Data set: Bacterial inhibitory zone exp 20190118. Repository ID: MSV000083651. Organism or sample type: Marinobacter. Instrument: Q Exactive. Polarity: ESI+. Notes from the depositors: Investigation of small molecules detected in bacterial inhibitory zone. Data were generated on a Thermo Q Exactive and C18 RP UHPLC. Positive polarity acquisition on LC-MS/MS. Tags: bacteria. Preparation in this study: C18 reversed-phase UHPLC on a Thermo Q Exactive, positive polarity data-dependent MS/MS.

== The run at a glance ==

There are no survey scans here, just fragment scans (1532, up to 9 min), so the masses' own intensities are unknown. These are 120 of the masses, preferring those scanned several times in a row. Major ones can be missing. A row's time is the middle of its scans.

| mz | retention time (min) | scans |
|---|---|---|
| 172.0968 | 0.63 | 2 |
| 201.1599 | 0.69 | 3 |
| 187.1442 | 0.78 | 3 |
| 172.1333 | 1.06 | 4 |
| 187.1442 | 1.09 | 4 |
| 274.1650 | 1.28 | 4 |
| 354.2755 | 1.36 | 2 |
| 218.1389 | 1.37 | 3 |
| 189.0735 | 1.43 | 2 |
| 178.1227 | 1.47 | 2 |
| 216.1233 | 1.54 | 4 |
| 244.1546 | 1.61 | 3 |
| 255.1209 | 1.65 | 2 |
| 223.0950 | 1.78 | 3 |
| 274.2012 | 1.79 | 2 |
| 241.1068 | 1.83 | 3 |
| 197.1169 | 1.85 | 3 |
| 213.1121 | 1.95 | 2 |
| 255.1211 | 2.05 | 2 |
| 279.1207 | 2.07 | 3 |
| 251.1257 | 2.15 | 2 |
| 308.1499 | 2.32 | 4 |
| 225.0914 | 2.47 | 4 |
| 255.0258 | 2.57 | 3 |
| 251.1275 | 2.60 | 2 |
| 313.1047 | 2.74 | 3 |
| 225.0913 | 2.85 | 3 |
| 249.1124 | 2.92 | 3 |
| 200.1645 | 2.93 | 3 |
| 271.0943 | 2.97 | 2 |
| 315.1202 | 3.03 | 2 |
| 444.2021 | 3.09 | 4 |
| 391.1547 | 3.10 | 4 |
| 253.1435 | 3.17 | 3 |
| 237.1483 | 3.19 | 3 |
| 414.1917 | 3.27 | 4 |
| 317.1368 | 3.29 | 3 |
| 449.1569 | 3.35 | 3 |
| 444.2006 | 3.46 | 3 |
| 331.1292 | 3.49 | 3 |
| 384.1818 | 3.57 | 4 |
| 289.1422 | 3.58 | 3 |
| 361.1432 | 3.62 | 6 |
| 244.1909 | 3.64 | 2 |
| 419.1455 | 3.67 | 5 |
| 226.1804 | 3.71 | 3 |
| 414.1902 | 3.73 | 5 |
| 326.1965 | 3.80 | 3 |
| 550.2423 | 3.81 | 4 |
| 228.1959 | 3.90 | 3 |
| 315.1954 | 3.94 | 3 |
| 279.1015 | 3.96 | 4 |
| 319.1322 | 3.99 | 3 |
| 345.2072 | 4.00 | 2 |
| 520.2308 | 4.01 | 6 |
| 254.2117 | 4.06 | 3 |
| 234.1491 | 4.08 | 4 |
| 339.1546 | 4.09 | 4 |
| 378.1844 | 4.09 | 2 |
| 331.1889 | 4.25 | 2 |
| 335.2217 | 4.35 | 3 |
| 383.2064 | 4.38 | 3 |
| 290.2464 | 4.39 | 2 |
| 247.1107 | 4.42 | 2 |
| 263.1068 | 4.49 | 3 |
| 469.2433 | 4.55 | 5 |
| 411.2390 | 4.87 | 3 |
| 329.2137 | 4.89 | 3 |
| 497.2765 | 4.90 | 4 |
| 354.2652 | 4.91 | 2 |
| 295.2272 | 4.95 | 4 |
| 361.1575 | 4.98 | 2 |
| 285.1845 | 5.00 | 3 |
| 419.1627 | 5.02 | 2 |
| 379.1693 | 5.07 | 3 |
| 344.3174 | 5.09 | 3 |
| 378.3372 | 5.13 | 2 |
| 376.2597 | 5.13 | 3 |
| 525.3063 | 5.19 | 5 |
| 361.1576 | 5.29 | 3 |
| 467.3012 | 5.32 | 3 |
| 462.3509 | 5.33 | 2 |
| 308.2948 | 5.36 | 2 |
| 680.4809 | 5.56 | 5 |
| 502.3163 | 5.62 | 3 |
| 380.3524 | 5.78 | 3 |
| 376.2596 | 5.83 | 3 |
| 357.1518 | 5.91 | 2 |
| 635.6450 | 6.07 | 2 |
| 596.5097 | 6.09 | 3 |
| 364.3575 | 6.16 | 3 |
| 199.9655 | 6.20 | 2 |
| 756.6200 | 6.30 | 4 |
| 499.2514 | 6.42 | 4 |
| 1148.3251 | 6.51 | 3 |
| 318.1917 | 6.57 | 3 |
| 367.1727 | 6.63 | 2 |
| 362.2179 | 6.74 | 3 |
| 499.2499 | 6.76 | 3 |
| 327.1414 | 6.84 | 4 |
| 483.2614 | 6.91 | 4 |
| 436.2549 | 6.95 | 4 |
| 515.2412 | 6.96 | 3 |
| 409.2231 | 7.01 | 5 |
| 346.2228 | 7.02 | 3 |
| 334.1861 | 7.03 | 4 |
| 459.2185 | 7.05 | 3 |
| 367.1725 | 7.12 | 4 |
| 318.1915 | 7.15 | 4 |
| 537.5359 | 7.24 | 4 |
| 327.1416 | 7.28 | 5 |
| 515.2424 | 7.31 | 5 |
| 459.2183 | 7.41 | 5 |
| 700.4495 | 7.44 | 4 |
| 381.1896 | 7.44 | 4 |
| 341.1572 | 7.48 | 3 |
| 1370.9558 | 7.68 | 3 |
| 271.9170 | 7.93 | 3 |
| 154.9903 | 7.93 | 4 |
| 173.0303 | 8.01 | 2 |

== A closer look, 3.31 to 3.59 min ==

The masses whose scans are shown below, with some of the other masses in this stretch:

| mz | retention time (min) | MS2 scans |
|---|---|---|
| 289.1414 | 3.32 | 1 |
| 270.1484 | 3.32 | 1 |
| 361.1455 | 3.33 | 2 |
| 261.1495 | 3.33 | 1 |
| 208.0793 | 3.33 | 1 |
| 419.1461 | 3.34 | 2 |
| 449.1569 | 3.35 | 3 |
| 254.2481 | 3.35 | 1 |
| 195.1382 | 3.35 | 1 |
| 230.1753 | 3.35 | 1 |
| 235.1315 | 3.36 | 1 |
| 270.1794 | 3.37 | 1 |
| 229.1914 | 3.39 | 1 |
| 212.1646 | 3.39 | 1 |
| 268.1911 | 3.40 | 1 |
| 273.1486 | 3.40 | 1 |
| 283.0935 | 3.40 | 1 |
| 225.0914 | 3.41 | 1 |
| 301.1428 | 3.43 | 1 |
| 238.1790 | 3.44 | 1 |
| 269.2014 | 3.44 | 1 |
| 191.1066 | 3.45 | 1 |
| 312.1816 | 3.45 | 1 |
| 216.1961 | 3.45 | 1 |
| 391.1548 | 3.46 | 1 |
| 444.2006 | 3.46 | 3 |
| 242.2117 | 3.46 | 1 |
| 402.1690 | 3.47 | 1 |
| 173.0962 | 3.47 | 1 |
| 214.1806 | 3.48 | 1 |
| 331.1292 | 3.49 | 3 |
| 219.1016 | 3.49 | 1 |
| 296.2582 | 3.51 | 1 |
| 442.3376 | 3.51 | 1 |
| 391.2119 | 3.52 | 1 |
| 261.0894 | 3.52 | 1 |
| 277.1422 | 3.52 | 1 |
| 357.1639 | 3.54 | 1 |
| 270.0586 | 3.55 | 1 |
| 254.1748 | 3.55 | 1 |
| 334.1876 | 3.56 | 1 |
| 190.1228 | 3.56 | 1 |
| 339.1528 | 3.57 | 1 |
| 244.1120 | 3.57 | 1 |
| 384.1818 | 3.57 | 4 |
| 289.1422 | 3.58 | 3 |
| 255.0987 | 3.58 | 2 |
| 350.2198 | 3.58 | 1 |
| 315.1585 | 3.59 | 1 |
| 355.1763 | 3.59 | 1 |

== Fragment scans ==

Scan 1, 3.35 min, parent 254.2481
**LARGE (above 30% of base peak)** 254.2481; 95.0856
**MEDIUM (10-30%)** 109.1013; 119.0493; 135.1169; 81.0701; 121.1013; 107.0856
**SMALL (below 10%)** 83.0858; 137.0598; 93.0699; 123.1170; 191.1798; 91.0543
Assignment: Composition C16H32NO+; not identified further.
Peak assignments:
- 81.0701 = C6H9+ (C10H23NO lost)
- 83.0858 = C6H11+ (C10H21NO lost)
- 91.0543 = C7H7+
- 93.0699 = C7H9+
- 95.0856 = C7H11+ (C9H21NO lost)
- 107.0856 = C8H11+
- 109.1013 = C8H13+ (C8H19NO lost)
- 121.1013 = C9H13+
- 123.1170 = C9H15+ (C7H17NO lost)
- 135.1169 = C10H15+
- 191.1798 = C14H23+
- 254.2481 = precursor
Structure candidates for C16H28O [M+NH4]+, most likely first:
- 3-methoxy-3,7,11-trimethyldodeca-1,6,10-triene, C=CC(C)(CCC=C(C)CCC=C(C)C)OC (0.19)
- 1-methoxy-3,7,11-trimethyldodeca-2,6,10-triene, COCC=C(C)CCC=C(C)CCC=C(C)C (0.05)
- other (0.76)

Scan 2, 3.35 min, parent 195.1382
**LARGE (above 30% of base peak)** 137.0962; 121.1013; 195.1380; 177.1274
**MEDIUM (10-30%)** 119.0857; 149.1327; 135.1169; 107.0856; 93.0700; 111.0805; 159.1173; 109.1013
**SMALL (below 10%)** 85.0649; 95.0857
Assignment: Composition C12H19O2+; not identified further.
Peak assignments:
- 85.0649 = C5H9O+ (C7H10O lost)
- 93.0700 = C7H9+ (C5H10O2 lost)
- 95.0857 = C7H11+ (C5H8O2 lost)
- 107.0856 = C8H11+ (C4H8O2 lost)
- 109.1013 = C8H13+ (C4H6O2 lost)
- 111.0805 = C7H11O+ (C5H8O lost)
- 119.0857 = C9H11+ (C3H8O2 lost)
- 121.1013 = C9H13+ (C3H6O2 lost)
- 135.1169 = C10H15+ (C2H4O2 lost)
- 137.0962 = C9H13O+ (C3H6O lost)
- 149.1327 = C11H17+ (CH2O2 lost)
- 159.1173 = C12H15+ (2 H2O lost)
- 177.1274 = C12H17O+ (H2O lost)
- 195.1380 = precursor

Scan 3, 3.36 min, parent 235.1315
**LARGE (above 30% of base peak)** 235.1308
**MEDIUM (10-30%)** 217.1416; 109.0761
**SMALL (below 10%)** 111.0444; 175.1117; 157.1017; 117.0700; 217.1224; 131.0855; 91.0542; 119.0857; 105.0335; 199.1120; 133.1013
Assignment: Composition C12H20NaO3+; not identified further. Another ion of the same compound would help confirm this.
Peak assignments:
- 91.0542 = C7H7+
- 105.0335 = C7H5O+
- 111.0444 = C6H7O2+ (C6H13NaO lost)
- 117.0700 = C9H9+
- 119.0857 = C9H11+
- 131.0855 = C10H11+
- 133.1013 = C10H13+
- 157.1017 = C12H13+
- 175.1117 = C12H15O+
- 235.1308 = precursor

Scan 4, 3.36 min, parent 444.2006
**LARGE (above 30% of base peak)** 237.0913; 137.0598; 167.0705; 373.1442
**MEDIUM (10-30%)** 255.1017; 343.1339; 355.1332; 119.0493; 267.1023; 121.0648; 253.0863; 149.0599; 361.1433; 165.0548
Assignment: C24H30NO7+; most likely C24H26O7 as [M+NH4]+. No structure assigned.
Peak assignments:
- 119.0493 = C8H7O+
- 121.0648 = C8H9O+
- 137.0598 = C8H9O2+
- 149.0599 = C9H9O2+
- 165.0548 = C9H9O3+
- 167.0705 = C9H11O3+
- 237.0913 = C16H13O2+
- 253.0863 = C16H13O3+ (C8H17NO4 lost)
- 255.1017 = C16H15O3+ (C8H15NO4 lost)
- 267.1023 = C17H15O3+ (C7H15NO4 lost)
- 343.1339 = C23H19O3+
- 355.1332 = C24H19O3+
- 361.1433 = C23H21O4+
- 373.1442 = C24H21O4+

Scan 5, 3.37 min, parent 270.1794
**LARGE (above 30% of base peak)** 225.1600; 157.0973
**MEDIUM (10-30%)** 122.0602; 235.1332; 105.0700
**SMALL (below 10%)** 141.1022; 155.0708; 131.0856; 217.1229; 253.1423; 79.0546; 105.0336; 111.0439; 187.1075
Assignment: C13H24N3O3+; most likely C13H23N3O3 as [M+H]+. No structure assigned. This scan alone may not settle the call.
Peak assignments:
- 79.0546 = C6H7+ (C7H17N3O3 lost)
- 105.0336 = C7H5O+
- 105.0700 = C8H9+ (C5H15N3O3 lost)
- 111.0439 = C6H7O2+ (C7H17N3O lost)
- 122.0602 = C7H8NO+ (C6H16N2O2 lost)
- 131.0856 = C10H11+
- 141.1022 = C7H13N2O+ (C6H11NO2 lost)
- 155.0708 = C8H11O3+ (C5H13N3 lost)
- 157.0973 = C7H13N2O2+ (C6H11NO lost)
- 187.1075 = C8H15N2O3+ (C5H9N lost)
- 225.1600 = C12H21N2O2+ (CH3NO lost)

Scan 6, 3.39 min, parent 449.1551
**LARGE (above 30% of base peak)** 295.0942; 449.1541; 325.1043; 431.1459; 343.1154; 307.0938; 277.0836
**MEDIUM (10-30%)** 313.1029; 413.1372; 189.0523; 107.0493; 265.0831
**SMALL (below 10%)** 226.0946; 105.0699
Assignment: C24H26NaO7+; most likely C24H26O7 as [M+Na]+. No structure assigned. This scan alone may not settle the call.
Peak assignments:
- 105.0699 = C8H9+
- 107.0493 = C7H7O+
- 189.0523 = C9H10NaO3+
- 265.0831 = C15H14NaO3+ (C9H12O4 lost)
- 313.1029 = C16H18NaO5+ (C8H8O2 lost)
- 431.1459 = C24H24NaO6+ (H2O lost)
- 449.1541 = precursor
Structure candidates for C24H26O7 [M+Na]+, most likely first:
- OCc1cccc(COCc2cc(Cc3cccc(CO)c3O)cc(CO)c2O)c1O (0.25)
- other (0.75)

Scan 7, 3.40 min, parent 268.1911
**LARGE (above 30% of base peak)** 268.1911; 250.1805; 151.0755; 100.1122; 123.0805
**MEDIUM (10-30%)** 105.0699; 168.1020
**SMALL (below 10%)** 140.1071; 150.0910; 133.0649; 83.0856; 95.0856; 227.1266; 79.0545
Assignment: C15H26NO3+; most likely C15H25NO3 as [M+H]+. No structure assigned.
Peak assignments:
- 79.0545 = C6H7+ (C9H19NO3 lost)
- 83.0856 = C6H11+ (C9H15NO3 lost)
- 95.0856 = C7H11+ (C8H15NO3 lost)
- 100.1122 = C6H14N+ (C9H12O3 lost)
- 105.0699 = C8H9+ (C7H17NO3 lost)
- 123.0805 = C8H11O+ (C7H15NO2 lost)
- 133.0649 = C9H9O+
- 140.1071 = C8H14NO+ (C7H12O2 lost)
- 150.0910 = C9H12NO+ (C6H14O2 lost)
- 151.0755 = C9H11O2+ (C6H15NO lost)
- 168.1020 = C9H14NO2+ (C6H12O lost)
- 250.1805 = C15H24NO2+ (H2O lost)
- 268.1911 = precursor

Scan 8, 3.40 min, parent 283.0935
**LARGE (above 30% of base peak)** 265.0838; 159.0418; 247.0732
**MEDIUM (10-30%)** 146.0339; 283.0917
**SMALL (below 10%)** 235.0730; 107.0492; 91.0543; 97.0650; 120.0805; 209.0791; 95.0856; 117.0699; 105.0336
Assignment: Neutral losses: H2O to 265.0838, 2 H2O to 247.0732. Candidate ion formulas, none certain: C15H16NaO4+ 0.10. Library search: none.

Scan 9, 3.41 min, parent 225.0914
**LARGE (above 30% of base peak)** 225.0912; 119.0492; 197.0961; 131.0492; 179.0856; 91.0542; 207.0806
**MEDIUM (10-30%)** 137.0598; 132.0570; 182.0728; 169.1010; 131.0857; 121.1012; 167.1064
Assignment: Tentative composition C15H13O2+. May be an in-source fragment.
Peak assignments:
- 91.0542 = C7H7+ (C8H6O2 lost)
- 119.0492 = C8H7O+ (C7H6O lost)
- 131.0492 = C9H7O+ (C6H6O lost)
- 137.0598 = C8H9O2+ (C7H4 lost)
- 169.1010 = C13H13+ (C2O2 lost)
- 179.0856 = C14H11+ (CH2O2 lost)
- 197.0961 = C14H13O+ (CO lost)
- 207.0806 = C15H11O+ (H2O lost)
- 225.0912 = precursor

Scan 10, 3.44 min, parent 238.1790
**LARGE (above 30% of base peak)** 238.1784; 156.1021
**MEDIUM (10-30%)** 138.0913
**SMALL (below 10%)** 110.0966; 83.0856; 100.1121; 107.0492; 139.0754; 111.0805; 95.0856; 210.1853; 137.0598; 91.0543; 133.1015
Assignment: Composition C14H24NO2+; not identified further.
Peak assignments:
- 83.0856 = C6H11+ (C8H13NO2 lost)
- 91.0543 = C7H7+ (C7H17NO2 lost)
- 95.0856 = C7H11+ (C7H13NO2 lost)
- 100.1121 = C6H14N+ (C8H10O2 lost)
- 107.0492 = C7H7O+ (C7H17NO lost)
- 110.0966 = C7H12N+ (C7H12O2 lost)
- 111.0805 = C7H11O+ (C7H13NO lost)
- 137.0598 = C8H9O2+ (C6H15N lost)
- 138.0913 = C8H12NO+ (C6H12O lost)
- 139.0754 = C8H11O2+ (C6H13N lost)
- 156.1021 = C8H14NO2+ (C6H10 lost)
- 210.1853 = C13H24NO+ (CO lost)
- 238.1784 = precursor

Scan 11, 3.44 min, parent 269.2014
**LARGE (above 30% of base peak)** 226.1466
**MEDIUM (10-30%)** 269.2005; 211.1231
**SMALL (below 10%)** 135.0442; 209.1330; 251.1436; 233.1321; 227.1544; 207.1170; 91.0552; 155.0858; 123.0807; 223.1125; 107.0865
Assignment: C18H25N2+; most likely C18H24N2 as [M+H]+. No structure assigned.
Peak assignments:
- 211.1231 = C14H15N2+ (C4H10 lost)
- 269.2005 = precursor
Structure candidates for C18H24N2 [M+H]+, most likely first:
- 4-N-phenyl-1-N,4-N-di(propan-2-yl)benzene-1,4-diamine, CC(C)Nc1ccc(N(c2ccccc2)C(C)C)cc1 (0.22)
- N-propan-2-yl-4-[4-(propan-2-ylamino)phenyl]aniline, CC(C)Nc1ccc(-c2ccc(NC(C)C)cc2)cc1 (0.03)
- other (0.75)

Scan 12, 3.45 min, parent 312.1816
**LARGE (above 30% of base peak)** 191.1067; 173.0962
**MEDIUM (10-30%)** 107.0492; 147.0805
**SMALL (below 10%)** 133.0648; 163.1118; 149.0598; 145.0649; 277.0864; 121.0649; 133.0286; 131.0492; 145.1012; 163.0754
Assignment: C16H26NO5+; most likely C16H22O5 as [M+NH4]+. No structure assigned.
Peak assignments:
- 107.0492 = C7H7O+
- 133.0648 = C9H9O+ (C7H17NO4 lost)
- 145.0649 = C10H9O+
- 147.0805 = C10H11O+ (C6H15NO4 lost)
- 149.0598 = C9H9O2+ (C7H17NO3 lost)
- 163.1118 = C11H15O+ (C5H11NO4 lost)
- 191.1067 = C12H15O2+ (C4H11NO3 lost)

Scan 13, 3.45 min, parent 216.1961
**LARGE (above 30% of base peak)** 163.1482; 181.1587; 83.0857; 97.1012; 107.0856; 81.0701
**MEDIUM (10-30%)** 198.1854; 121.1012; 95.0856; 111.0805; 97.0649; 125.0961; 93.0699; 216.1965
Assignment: Composition C12H26NO2+; not identified further.
Peak assignments:
- 81.0701 = C6H9+
- 83.0857 = C6H11+ (C6H15NO2 lost)
- 93.0699 = C7H9+
- 95.0856 = C7H11+
- 97.0649 = C6H9O+
- 97.1012 = C7H13+ (C5H13NO2 lost)
- 107.0856 = C8H11+
- 111.0805 = C7H11O+
- 121.1012 = C9H13+
- 163.1482 = C12H19+ (2 H2O + NH3 lost)
- 181.1587 = C12H21O+ (H2O + NH3 lost)
- 198.1854 = C12H24NO+ (H2O lost)
- 216.1965 = precursor

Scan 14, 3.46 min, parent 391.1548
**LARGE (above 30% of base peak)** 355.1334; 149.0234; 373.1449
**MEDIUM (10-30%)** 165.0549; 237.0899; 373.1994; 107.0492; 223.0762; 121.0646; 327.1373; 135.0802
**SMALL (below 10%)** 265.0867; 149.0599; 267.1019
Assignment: Elutes with scan 4, and the two masses fit one molecule, C24H26O7, as [M+NH4]+ there and [M+H-2H2O]+ here. So this ion is probably C24H23O5+.
Peak assignments:
- 107.0492 = C7H7O+
- 121.0646 = C8H9O+
- 135.0802 = C9H11O+
- 149.0234 = C8H5O3+
- 149.0599 = C9H9O2+
- 165.0549 = C9H9O3+
- 223.0762 = C15H11O2+ (C9H12O3 lost)
- 237.0899 = C16H13O2+ (C8H10O3 lost)
- 265.0867 = C17H13O3+ (C7H10O2 lost)
- 267.1019 = C17H15O3+ (C7H8O2 lost)
- 327.1373 = C23H19O2+ (CH2O2 + H2O lost)
- 355.1334 = C24H19O3+ (2 H2O lost)
- 373.1449 = C24H21O4+ (H2O lost)

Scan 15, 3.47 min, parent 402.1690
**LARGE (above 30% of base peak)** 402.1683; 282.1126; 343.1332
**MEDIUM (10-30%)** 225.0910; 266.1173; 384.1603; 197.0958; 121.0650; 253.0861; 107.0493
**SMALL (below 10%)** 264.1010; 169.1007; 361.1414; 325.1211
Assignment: Tentative composition C25H24NO4+.
Peak assignments:
- 107.0493 = C7H7O+
- 121.0650 = C8H9O+
- 169.1007 = C13H13+
- 197.0958 = C14H13O+
- 225.0910 = C15H13O2+ (C10H11NO2 lost)
- 253.0861 = C16H13O3+ (C9H11NO lost)
- 264.1010 = C17H14NO2+ (C8H10O2 lost)
- 266.1173 = C17H16NO2+ (C8H8O2 lost)
- 282.1126 = C17H16NO3+ (C8H8O lost)
- 325.1211 = C23H17O2+ (C2H7NO2 lost)
- 343.1332 = C23H19O3+ (C2H5NO lost)
- 361.1414 = C23H21O4+ (C2H3N lost)
- 384.1603 = C25H22NO3+ (H2O lost)
- 402.1683 = precursor

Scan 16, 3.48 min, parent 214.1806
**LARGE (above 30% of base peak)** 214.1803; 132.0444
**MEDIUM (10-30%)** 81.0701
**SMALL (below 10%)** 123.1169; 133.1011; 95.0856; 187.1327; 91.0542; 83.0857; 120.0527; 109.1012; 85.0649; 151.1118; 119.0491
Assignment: Tentative composition C12H24NO2+.

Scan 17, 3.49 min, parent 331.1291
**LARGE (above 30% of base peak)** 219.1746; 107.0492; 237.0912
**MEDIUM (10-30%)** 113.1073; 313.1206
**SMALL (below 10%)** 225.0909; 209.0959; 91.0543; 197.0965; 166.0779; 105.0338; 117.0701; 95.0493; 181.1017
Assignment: Neutral losses: H2O to 313.1206. Fragments with one fitting formula: 113.1073 C6H13N2+. No formula scored well. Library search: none.

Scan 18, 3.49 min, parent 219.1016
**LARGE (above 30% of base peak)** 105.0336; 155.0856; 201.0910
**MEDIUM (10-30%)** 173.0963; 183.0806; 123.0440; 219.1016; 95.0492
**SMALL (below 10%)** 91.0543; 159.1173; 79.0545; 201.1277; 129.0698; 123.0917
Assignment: Composition C13H15O3+; not identified further.
Peak assignments:
- 79.0545 = C6H7+ (C7H8O3 lost)
- 91.0543 = C7H7+ (C6H8O3 lost)
- 95.0492 = C6H7O+ (C7H8O2 lost)
- 105.0336 = C7H5O+ (C6H10O2 lost)
- 123.0440 = C7H7O2+ (C6H8O lost)
- 129.0698 = C10H9+ (C3H6O3 lost)
- 155.0856 = C12H11+ (CH2O2 + H2O lost)
- 173.0963 = C12H13O+ (CH2O2 lost)
- 183.0806 = C13H11O+ (2 H2O lost)
- 201.0910 = C13H13O2+ (H2O lost)
- 219.1016 = precursor

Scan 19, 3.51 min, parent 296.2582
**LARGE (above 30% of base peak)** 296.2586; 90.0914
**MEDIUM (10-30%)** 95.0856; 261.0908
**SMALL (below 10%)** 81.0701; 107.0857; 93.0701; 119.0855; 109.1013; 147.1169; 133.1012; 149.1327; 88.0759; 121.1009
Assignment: C18H34NO2+; most likely C18H33NO2 as [M+H]+. No structure assigned.
Peak assignments:
- 81.0701 = C6H9+
- 88.0759 = C4H10NO+
- 90.0914 = C4H12NO+
- 93.0701 = C7H9+
- 95.0856 = C7H11+
- 107.0857 = C8H11+ (C10H23NO2 lost)
- 109.1013 = C8H13+ (C10H21NO2 lost)
- 119.0855 = C9H11+
- 121.1009 = C9H13+ (C9H21NO2 lost)
- 133.1012 = C10H13+
- 147.1169 = C11H15+
- 149.1327 = C11H17+ (C7H17NO2 lost)
- 296.2586 = precursor

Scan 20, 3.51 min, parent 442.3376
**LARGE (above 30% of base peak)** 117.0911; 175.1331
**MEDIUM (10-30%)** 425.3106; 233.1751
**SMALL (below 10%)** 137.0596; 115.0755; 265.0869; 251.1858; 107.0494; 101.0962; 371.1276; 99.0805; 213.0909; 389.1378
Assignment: [M+NH4]+ of C21H44O8, probably PPG (7), CC(O)COC(C)COC(C)COC(C)COC(C)COC(C)COC(C)CO.
Peak assignments:
- 101.0962 = C6H13O+
- 107.0494 = C7H7O+
- 115.0755 = C6H11O2+
- 117.0911 = C6H13O2+
- 137.0596 = C8H9O2+
- 175.1331 = C9H19O3+
- 233.1751 = C12H25O4+
- 251.1858 = C12H27O5+ (C9H21NO3 lost)
- 425.3106 = C21H45O8+ (NH3 lost)
Structure candidates for C21H44O8 [M+NH4]+, most likely first:
- PPG (7), CC(O)COC(C)COC(C)COC(C)COC(C)COC(C)COC(C)CO (0.74)
- CC(O)COCC(C)OCC(C)OCC(C)OCC(C)OCC(C)OCC(C)O (0.04)
- other (0.22)

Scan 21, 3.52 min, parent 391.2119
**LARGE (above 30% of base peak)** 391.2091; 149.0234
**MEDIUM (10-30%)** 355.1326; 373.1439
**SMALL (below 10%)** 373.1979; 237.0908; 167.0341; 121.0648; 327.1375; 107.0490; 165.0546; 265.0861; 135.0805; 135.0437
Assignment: Tentative composition C22H31O6+.
Peak assignments:
- 107.0490 = C7H7O+
- 121.0648 = C8H9O+
- 135.0437 = C8H7O2+
- 135.0805 = C9H11O+
- 149.0234 = C8H5O3+
- 165.0546 = C9H9O3+
- 167.0341 = C8H7O4+
- 373.1979 = C22H29O5+ (H2O lost)
- 391.2091 = precursor

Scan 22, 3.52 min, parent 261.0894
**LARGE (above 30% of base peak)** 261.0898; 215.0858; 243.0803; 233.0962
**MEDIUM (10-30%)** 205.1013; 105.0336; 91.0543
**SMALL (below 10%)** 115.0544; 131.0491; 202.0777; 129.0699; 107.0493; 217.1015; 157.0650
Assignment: Tentative composition C18H13O2+.
Peak assignments:
- 91.0543 = C7H7+ (C11H6O2 lost)
- 105.0336 = C7H5O+ (C11H8O lost)
- 107.0493 = C7H7O+ (C11H6O lost)
- 115.0544 = C9H7+ (C9H6O2 lost)
- 129.0699 = C10H9+ (C8H4O2 lost)
- 131.0491 = C9H7O+ (C9H6O lost)
- 157.0650 = C11H9O+ (C7H4O lost)
- 205.1013 = C16H13+ (C2O2 lost)
- 215.0858 = C17H11+ (CH2O2 lost)
- 217.1015 = C17H13+ (CO2 lost)
- 233.0962 = C17H13O+ (CO lost)
- 243.0803 = C18H11O+ (H2O lost)
- 261.0898 = precursor

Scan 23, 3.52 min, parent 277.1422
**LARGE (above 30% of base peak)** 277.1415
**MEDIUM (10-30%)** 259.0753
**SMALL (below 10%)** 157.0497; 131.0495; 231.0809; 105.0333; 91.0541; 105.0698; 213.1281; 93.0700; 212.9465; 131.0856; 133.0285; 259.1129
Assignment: Tentative composition C16H21O4+.
Peak assignments:
- 91.0541 = C7H7+ (C9H14O4 lost)
- 93.0700 = C7H9+ (C9H12O4 lost)
- 105.0333 = C7H5O+ (C9H16O3 lost)
- 105.0698 = C8H9+ (C8H12O4 lost)
- 131.0495 = C9H7O+ (C7H14O3 lost)
- 131.0856 = C10H11+ (C6H10O4 lost)
- 133.0285 = C8H5O2+ (C8H16O2 lost)
- 157.0497 = C7H9O4+ (C9H12 lost)
- 213.1281 = C15H17O+ (CH2O2 + H2O lost)
- 277.1415 = precursor

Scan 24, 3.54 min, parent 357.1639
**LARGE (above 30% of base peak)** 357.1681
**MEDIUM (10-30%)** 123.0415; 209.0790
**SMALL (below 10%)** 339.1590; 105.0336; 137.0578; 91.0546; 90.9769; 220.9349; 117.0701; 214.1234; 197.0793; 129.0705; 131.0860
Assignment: Fragments with one fitting formula: 131.0860 C10H11+, 129.0705 C10H9+, 117.0701 C9H9+, 91.0546 C7H7+. Commonly read as 91.0546 (benzyl or tropylium), though other structures fit. No formula scored well. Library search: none.

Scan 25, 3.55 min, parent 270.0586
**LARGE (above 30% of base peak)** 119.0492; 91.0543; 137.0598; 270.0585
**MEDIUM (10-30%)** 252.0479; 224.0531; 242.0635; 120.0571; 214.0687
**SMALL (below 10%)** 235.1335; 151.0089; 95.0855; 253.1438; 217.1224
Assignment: C15H12NO2S+; most likely C15H11NO2S as [M+H]+. No structure assigned.
Peak assignments:
- 91.0543 = C7H7+ (C8H5NO2S lost)
- 119.0492 = C8H7O+ (C7H5NOS lost)
- 214.0687 = C13H12NS+ (C2O2 lost)
- 224.0531 = C14H10NS+ (CH2O2 lost)
- 242.0635 = C14H12NOS+ (CO lost)
- 252.0479 = C15H10NOS+ (H2O lost)
- 270.0585 = precursor
Structure candidates for C15H11NO2S [M+H]+, most likely first:
- O=C(COc1nc2ccccc2s1)c1ccccc1 (in silico) (0.09)
- 3-phenacyl-1,3-benzothiazol-2-one, O=C(Cn1c(=O)sc2ccccc21)c1ccccc1 (0.05)
- other (0.86)

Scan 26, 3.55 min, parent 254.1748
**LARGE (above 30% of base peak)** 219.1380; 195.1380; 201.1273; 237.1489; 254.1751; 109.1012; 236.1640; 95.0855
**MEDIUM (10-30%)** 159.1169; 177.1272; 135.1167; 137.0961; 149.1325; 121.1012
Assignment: Composition C14H24NO3+; not identified further.
Peak assignments:
- 95.0855 = C7H11+ (C7H13NO3 lost)
- 109.1012 = C8H13+ (C6H11NO3 lost)
- 121.1012 = C9H13+ (C5H11NO3 lost)
- 135.1167 = C10H15+ (C4H9NO3 lost)
- 137.0961 = C9H13O+ (C5H11NO2 lost)
- 149.1325 = C11H17+ (C3H7NO3 lost)
- 159.1169 = C12H15+
- 177.1272 = C12H17O+ (C2H7NO2 lost)
- 195.1380 = C12H19O2+ (C2H5NO lost)
- 201.1273 = C14H17O+ (2 H2O + NH3 lost)
- 219.1380 = C14H19O2+ (H2O + NH3 lost)
- 236.1640 = C14H22NO2+ (H2O lost)
- 237.1489 = C14H21O3+ (NH3 lost)
- 254.1751 = precursor

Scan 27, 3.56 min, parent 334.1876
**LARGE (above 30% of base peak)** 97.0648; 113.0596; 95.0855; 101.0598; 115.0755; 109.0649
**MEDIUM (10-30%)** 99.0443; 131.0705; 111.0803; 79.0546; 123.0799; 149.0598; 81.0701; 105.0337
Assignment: C15H28NO7+; most likely C15H24O7 as [M+NH4]+. No structure assigned.
Peak assignments:
- 79.0546 = C6H7+
- 81.0701 = C6H9+
- 95.0855 = C7H11+
- 97.0648 = C6H9O+
- 99.0443 = C5H7O2+
- 101.0598 = C5H9O2+
- 105.0337 = C7H5O+
- 109.0649 = C7H9O+
- 111.0803 = C7H11O+
- 113.0596 = C6H9O2+
- 115.0755 = C6H11O2+
- 123.0799 = C8H11O+
- 131.0705 = C6H11O3+
- 149.0598 = C9H9O2+
Structure candidates for C15H24O7 [M+NH4]+, most likely first:
- CC1(C)OCC(C2OC(C)(C)OC2C2OC(C)(C)OC2=O)O1 (0.11)
- other (0.89)

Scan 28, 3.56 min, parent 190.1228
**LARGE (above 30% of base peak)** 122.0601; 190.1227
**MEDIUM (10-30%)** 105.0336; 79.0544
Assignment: Tentatively N-cyclopentylbenzamide, O=C(NC1CCCC1)c1ccccc1 (C12H15NO, [M+H]+).
Peak assignments:
- 79.0544 = C6H7+ (C6H9NO lost)
- 105.0336 = C7H5O+ (C5H11N lost)
- 122.0601 = C7H8NO+ (C5H8 lost)
- 190.1227 = precursor
Structure candidates for C12H15NO [M+H]+, most likely first:
- N-cyclopentylbenzamide, O=C(NC1CCCC1)c1ccccc1 (0.66)
- other (0.34)

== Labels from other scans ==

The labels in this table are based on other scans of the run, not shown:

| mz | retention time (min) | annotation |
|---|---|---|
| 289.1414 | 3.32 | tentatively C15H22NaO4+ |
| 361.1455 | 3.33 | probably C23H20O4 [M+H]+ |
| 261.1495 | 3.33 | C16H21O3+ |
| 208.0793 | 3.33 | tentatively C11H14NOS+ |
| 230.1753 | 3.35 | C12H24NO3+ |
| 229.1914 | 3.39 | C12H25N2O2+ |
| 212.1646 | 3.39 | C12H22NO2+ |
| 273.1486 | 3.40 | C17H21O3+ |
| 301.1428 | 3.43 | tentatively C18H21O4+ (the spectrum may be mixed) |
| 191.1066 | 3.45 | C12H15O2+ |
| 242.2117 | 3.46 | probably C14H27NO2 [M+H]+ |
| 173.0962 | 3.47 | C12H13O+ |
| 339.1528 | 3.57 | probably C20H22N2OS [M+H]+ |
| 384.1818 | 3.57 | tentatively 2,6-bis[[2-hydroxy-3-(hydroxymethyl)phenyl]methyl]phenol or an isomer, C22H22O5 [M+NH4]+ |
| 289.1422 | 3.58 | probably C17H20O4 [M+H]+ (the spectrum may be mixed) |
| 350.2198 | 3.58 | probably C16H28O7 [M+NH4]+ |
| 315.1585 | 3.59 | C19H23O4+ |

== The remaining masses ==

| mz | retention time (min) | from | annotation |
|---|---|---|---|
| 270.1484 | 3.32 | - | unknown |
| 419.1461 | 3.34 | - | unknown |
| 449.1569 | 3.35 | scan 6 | probably C24H26O7 [M+Na]+ |
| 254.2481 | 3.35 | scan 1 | C16H32NO+ |
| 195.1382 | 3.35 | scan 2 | C12H19O2+ |
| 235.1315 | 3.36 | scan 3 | probably C12H20NaO3+ |
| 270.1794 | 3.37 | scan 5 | probably C13H23N3O3 [M+H]+ |
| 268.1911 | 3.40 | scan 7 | probably C15H25NO3 [M+H]+ |
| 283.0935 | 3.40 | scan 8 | unknown |
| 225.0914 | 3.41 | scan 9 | tentatively C15H13O2+ |
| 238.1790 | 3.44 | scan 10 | C14H24NO2+ |
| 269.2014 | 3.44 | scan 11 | probably C18H24N2 [M+H]+ |
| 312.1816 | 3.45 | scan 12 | probably C16H22O5 [M+NH4]+ |
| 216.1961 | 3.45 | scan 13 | C12H26NO2+ |
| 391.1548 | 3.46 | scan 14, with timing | probably [M+H-2H2O]+ of the molecule that gives 444.2006 (C24H26O7) |
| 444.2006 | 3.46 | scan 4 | probably C24H26O7 [M+NH4]+ |
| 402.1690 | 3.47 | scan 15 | tentatively C25H24NO4+ |
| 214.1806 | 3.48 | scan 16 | tentatively C12H24NO2+ |
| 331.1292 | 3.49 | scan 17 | unknown |
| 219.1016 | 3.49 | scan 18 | C13H15O3+ |
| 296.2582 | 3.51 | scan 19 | probably C18H33NO2 [M+H]+ |
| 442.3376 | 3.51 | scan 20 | likely PPG (7), C21H44O8 [M+NH4]+, usually a lab contaminant |
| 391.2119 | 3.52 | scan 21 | tentatively C22H31O6+ |
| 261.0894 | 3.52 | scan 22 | tentatively C18H13O2+ |
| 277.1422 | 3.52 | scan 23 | tentatively C16H21O4+ |
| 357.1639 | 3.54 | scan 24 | unknown |
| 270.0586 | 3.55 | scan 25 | probably C15H11NO2S [M+H]+ |
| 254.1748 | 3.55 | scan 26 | C14H24NO3+ |
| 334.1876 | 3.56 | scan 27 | probably C15H24O7 [M+NH4]+ |
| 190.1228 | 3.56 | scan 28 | tentatively N-cyclopentylbenzamide, C12H15NO [M+H]+ |
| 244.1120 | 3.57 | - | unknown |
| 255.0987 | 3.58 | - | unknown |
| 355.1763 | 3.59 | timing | probably [M+Na]+ of the molecule that gives 350.2198 (C16H28O7) |

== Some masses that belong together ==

- At 3.46 min, 2 masses probably come from one molecule, C24H26O7: 444.2006 [M+NH4]+ and 391.1548 [M+H-2H2O]+.
- At 3.58 min, 2 masses probably come from one molecule, C16H28O7: 350.2198 [M+NH4]+ and 355.1763 [M+Na]+.